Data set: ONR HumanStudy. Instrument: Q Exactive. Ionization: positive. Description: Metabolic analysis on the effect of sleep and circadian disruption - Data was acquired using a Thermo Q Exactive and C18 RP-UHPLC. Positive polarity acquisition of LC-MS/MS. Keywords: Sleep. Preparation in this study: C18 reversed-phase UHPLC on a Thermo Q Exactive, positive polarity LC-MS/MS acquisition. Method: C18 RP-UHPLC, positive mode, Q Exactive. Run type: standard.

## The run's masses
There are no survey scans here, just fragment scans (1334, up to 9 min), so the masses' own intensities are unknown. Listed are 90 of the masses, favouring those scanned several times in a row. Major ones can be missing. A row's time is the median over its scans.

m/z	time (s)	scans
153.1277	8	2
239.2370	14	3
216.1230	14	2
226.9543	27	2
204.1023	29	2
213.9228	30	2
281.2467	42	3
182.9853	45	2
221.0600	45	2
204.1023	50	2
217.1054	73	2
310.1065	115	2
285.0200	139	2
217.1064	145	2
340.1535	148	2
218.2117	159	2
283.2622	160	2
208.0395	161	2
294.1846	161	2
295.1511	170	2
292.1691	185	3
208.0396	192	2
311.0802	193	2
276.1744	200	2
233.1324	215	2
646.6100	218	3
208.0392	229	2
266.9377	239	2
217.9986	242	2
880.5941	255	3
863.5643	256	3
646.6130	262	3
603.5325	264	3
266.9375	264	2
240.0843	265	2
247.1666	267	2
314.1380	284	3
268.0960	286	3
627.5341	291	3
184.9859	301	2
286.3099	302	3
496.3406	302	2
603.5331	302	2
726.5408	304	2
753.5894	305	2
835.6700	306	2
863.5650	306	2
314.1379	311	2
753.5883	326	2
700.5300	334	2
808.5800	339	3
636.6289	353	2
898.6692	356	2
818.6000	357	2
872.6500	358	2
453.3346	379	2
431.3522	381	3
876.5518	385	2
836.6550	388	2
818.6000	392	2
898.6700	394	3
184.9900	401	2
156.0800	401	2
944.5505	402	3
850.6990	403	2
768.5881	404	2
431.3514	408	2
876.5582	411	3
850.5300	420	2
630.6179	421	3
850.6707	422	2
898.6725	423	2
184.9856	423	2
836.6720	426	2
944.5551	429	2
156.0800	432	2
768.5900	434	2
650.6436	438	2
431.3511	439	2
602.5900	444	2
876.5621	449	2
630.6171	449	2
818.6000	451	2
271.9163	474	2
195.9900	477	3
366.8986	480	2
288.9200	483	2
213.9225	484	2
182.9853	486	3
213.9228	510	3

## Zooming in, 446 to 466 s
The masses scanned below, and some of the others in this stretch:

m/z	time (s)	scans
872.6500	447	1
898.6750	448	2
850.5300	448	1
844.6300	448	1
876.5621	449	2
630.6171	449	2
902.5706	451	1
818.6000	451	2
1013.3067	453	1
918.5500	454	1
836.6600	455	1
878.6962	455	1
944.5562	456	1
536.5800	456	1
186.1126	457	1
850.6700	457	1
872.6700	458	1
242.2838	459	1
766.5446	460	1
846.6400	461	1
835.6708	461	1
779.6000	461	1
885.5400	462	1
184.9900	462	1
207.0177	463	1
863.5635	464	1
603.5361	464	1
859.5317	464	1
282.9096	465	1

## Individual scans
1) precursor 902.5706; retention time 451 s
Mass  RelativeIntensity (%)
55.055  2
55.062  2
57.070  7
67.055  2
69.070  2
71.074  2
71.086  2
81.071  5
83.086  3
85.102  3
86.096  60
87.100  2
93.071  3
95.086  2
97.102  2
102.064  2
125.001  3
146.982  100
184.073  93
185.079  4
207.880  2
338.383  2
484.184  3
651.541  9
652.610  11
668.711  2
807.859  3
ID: Small ions: 86.096 C5H12N+, 57.070 C4H9+. No formula scored well. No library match.

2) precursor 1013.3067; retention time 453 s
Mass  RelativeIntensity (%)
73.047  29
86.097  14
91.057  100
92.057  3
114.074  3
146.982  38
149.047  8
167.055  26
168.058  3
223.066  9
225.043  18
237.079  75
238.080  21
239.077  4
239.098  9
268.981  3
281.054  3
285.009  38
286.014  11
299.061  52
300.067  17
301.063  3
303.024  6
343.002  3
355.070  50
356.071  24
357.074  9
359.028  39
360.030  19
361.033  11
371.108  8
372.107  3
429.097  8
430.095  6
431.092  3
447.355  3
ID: Likely siloxane background ion.

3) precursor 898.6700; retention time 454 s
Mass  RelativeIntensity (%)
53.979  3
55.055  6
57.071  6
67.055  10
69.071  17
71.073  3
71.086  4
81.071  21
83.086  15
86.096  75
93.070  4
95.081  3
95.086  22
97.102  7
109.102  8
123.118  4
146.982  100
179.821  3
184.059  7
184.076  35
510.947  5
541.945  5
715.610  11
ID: Small ions: 109.102 C8H13+, 97.102 C7H13+, 95.086 C7H11+, 86.096 C5H12N+, 83.086 C6H11+, 81.071 C6H9+, 69.071 C5H9+, 67.055 C5H7+, 57.071 C4H9+, 55.055 C4H7+. No formula scored well. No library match.

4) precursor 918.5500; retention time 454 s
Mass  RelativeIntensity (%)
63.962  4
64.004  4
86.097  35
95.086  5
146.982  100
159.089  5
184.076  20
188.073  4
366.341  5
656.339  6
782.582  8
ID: Small ions: 95.086 C7H11+, 86.097 C5H12N+. No formula scored well. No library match.

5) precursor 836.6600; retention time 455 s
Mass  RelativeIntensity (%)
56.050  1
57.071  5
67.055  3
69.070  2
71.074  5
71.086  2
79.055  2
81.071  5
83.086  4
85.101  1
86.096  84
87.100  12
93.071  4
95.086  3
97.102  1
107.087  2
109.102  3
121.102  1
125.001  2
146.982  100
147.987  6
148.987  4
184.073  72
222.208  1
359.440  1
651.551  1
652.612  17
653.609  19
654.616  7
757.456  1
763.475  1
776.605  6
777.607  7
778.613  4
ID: Small ions: 86.096 C5H12N+, 81.071 C6H9+. No formula scored well. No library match.

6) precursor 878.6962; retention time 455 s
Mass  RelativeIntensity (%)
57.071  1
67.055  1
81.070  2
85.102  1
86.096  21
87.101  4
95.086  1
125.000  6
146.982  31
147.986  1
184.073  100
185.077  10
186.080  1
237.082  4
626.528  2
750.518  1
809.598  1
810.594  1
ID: [M+H]+ of PC O-44:5, C52H96NO7P.
Peak assignments:
m/z 86.096 C5H12N+
m/z 125.000 C2H6O4P+
m/z 184.073 C5H15NO4P+

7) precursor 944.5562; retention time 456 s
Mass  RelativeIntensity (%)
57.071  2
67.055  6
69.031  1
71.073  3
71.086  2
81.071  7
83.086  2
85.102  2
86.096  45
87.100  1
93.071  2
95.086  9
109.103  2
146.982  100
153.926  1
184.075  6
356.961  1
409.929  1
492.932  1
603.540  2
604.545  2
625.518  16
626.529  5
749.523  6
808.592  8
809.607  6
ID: Small ions: 95.086 C7H11+, 86.096 C5H12N+, 81.071 C6H9+, 67.055 C5H7+. No formula scored well. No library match.

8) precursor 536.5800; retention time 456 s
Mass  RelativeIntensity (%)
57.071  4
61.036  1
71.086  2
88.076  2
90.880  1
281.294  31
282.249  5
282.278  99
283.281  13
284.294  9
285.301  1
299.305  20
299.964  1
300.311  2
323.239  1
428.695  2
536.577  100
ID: Ion C36H74NO+, likely [M+H]+ of C36H73NO; structure open. Class: Fatty Acyls. This scan alone may not settle the call.
Chance of each structure for C36H73NO [M+H]+:
N-octadecyloctadecanamide, CCCCCCCCCCCCCCCCCCNC(=O)CCCCCCCCCCCCCCCCC, p=27%
CCCCCCCCCCCCCCCCCCNC(=O)CCCCCCCCCCCCCCC(C)C (in silico), p=4%
16-methyl-N-(16-methylheptadecyl)heptadecanamide, CC(C)CCCCCCCCCCCCCCCNC(=O)CCCCCCCCCCCCCCC(C)C, p=4%
not listed, p=65%
Peak assignments:
m/z 57.071 C4H9+
m/z 282.278 C18H36NO+
m/z 284.294 C18H38NO+
m/z 536.577 C36H74NO+ (precursor)

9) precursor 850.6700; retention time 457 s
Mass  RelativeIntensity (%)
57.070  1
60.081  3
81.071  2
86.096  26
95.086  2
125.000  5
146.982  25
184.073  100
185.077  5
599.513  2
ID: Probably PC O-42:5, C50H92NO7P, as [M+H]+.
Peak assignments:
m/z 86.096 C5H12N+
m/z 125.000 C2H6O4P+
m/z 184.073 C5H15NO4P+

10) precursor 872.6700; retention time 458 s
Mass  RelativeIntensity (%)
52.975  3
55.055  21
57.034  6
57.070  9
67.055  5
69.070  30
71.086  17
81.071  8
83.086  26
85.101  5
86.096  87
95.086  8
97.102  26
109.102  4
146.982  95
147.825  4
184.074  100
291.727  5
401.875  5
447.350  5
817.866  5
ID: Small ions: 97.102 C7H13+, 95.086 C7H11+, 86.096 C5H12N+, 85.101 C6H13+, 83.086 C6H11+, 81.071 C6H9+, 71.086 C5H11+, 69.070 C5H9+, 57.070 C4H9+, 57.034 C3H5O+, 55.055 C4H7+. No formula scored well. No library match.

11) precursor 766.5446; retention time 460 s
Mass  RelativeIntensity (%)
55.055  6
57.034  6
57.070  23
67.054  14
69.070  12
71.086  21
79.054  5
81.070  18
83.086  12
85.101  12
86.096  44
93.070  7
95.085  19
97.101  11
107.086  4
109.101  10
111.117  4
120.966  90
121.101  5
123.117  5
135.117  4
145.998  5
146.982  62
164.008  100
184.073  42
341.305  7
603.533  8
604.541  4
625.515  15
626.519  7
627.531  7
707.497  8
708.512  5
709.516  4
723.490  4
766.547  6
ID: Ion formula probably C43H77NO8P+. This scan alone may not settle the call.

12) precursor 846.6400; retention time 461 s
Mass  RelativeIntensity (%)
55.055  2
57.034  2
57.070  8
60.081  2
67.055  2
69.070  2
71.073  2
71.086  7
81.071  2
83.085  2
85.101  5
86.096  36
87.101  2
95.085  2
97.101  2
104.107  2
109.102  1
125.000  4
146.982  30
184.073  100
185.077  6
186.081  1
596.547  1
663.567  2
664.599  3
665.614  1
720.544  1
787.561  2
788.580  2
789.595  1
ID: Ion formula probably C48H90NNaO7P+. Class: Glycerophospholipids. This ion alone may not settle the call.
Peak assignments:
m/z 57.070 C4H9+
m/z 71.086 C5H11+
m/z 85.101 C6H13+
m/z 86.096 C5H12N+
m/z 146.982 C2H5NaO4P+

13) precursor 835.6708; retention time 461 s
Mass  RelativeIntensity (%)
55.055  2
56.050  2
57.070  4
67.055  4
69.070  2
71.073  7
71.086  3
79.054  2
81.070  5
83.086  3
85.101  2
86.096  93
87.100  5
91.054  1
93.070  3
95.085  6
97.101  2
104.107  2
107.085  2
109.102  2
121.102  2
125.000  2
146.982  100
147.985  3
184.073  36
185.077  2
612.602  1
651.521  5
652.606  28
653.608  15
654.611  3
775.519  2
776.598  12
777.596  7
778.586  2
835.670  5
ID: Ion C47H93N2NaO6P+, likely [M+Na]+ of C47H93N2O6P; structure open. Class: Sphingolipids.
Peak assignments:
m/z 57.070 C4H9+
m/z 81.070 C6H9+
m/z 86.096 C5H12N+
m/z 95.085 C7H11+
m/z 146.982 C2H5NaO4P+
m/z 776.598 C44H84NNaO6P+
m/z 835.670 C47H93N2NaO6P+ (precursor)

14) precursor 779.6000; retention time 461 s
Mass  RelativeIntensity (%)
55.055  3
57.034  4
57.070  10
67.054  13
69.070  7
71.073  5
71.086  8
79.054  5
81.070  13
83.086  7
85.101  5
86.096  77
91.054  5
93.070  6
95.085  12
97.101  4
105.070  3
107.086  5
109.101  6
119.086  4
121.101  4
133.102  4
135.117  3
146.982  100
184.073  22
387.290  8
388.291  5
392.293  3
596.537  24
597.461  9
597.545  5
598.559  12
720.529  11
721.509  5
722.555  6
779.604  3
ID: Ion C43H85N2NaO6P+, likely [M+Na]+ of C43H85N2O6P; structure open. Class: Sphingolipids.
Peak assignments:
m/z 57.070 C4H9+
m/z 67.054 C5H7+
m/z 69.070 C5H9+
m/z 71.086 C5H11+
m/z 79.054 C6H7+
m/z 81.070 C6H9+
m/z 83.086 C6H11+
m/z 85.101 C6H13+
m/z 86.096 C5H12N+
m/z 91.054 C7H7+
m/z 93.070 C7H9+
m/z 95.085 C7H11+
m/z 107.086 C8H11+
m/z 109.101 C8H13+
m/z 121.101 C9H13+
m/z 146.982 C2H5NaO4P+
m/z 388.291 C19H44NNaO3P+
m/z 720.529 C40H76NNaO6P+
m/z 779.604 C43H85N2NaO6P+ (precursor)

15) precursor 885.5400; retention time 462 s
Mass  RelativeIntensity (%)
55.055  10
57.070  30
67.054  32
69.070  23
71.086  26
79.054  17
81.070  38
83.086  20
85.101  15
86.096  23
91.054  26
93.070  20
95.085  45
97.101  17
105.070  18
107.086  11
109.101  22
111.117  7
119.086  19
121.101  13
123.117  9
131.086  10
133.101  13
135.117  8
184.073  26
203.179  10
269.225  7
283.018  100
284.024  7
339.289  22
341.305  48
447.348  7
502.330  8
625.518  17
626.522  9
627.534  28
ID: Small ions: 133.101 C10H13+, 131.086 C10H11+, 123.117 C9H15+, 119.086 C9H11+, 111.117 C8H15+, 109.101 C8H13+, 107.086 C8H11+, 97.101 C7H13+, 86.096 C5H12N+, 85.101 C6H13+, 83.086 C6H11+, 81.070 C6H9+, 79.054 C6H7+, 71.086 C5H11+, 69.070 C5H9+, 67.054 C5H7+, 57.070 C4H9+, 55.055 C4H7+. No formula scored well. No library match.

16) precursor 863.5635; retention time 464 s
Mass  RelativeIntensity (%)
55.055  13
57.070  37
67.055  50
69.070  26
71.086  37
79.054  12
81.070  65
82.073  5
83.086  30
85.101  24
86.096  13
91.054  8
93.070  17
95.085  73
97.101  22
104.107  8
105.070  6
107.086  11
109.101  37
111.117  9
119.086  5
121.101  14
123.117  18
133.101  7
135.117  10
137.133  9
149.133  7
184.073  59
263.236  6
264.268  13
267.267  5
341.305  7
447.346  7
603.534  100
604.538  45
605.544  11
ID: Small ions: 149.133 C11H17+, 137.133 C10H17+, 135.117 C10H15+, 123.117 C9H15+, 121.101 C9H13+, 119.086 C9H11+, 111.117 C8H15+, 104.107 C5H14NO+, 97.101 C7H13+, 86.096 C5H12N+, 85.101 C6H13+, 83.086 C6H11+, 81.070 C6H9+, 71.086 C5H11+, 69.070 C5H9+, 67.055 C5H7+, 57.070 C4H9+, 55.055 C4H7+. No formula scored well. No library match.

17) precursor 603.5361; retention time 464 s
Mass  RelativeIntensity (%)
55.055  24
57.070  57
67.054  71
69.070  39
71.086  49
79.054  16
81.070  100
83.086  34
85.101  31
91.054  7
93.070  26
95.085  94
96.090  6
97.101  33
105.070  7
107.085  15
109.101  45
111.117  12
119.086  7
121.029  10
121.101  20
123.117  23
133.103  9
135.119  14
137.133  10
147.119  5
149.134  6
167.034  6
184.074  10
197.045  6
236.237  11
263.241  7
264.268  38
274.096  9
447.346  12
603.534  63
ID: Ion C39H71O4+, likely [M+H-H2O]+ of C39H72O5; structure open. Class: Glycerolipids.
Peak assignments:
m/z 55.055 C4H7+
m/z 57.070 C4H9+
m/z 67.054 C5H7+
m/z 69.070 C5H9+
m/z 71.086 C5H11+
m/z 79.054 C6H7+
m/z 81.070 C6H9+
m/z 83.086 C6H11+
m/z 85.101 C6H13+
m/z 91.054 C7H7+
m/z 93.070 C7H9+
m/z 95.085 C7H11+
m/z 97.101 C7H13+
m/z 105.070 C8H9+
m/z 107.085 C8H11+
m/z 109.101 C8H13+
m/z 111.117 C8H15+
m/z 119.086 C9H11+
m/z 121.029 C7H5O2+
m/z 121.101 C9H13+
m/z 123.117 C9H15+
m/z 137.133 C10H17+
m/z 167.034 C8H7O4+
m/z 447.346 C28H47O4+
m/z 603.534 C39H71O4+ (precursor)

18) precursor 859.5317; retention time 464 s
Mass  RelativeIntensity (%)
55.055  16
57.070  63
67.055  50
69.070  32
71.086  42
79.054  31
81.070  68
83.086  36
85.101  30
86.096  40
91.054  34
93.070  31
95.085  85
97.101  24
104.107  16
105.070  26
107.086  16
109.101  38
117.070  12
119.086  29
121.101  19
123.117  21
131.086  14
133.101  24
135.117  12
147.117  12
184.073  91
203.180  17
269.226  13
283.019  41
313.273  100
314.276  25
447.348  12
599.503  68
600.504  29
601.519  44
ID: Small ions: 147.117 C11H15+, 133.101 C10H13+, 123.117 C9H15+, 121.101 C9H13+, 119.086 C9H11+, 107.086 C8H11+, 105.070 C8H9+, 104.107 C5H14NO+, 97.101 C7H13+, 86.096 C5H12N+, 85.101 C6H13+, 83.086 C6H11+, 81.070 C6H9+, 79.054 C6H7+, 71.086 C5H11+, 69.070 C5H9+, 67.055 C5H7+, 57.070 C4H9+, 55.055 C4H7+. Often a marker: 104.107 (choline); isomers are possible. No formula scored well. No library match.

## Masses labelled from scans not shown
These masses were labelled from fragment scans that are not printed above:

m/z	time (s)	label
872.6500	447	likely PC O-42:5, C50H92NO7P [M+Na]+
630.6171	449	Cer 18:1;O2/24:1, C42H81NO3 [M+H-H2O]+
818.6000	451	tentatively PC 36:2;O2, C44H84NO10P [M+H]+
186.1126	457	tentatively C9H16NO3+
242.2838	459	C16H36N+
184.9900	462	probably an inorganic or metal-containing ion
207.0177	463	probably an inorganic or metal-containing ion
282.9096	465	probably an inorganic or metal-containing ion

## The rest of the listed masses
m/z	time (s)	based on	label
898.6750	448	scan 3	unknown
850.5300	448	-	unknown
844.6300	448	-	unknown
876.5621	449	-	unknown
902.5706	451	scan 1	unknown
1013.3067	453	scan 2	probably a siloxane background ion
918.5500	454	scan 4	unknown
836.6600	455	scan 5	unknown
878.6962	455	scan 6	PC O-44:5, C52H96NO7P [M+H]+
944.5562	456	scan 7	unknown
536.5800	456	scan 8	probably C36H73NO [M+H]+
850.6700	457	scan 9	likely PC O-42:5, C50H92NO7P [M+H]+
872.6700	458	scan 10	unknown
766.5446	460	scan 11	tentatively C43H77NO8P+
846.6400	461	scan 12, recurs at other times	tentatively C48H90NNaO7P+ (perhaps background, or a peak's tail)
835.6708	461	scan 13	probably C47H93N2O6P [M+Na]+
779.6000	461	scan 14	probably C43H85N2O6P [M+Na]+
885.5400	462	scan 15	unknown
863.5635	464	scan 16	unknown
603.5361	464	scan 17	probably C39H72O5 [M+H-H2O]+
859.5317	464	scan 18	unknown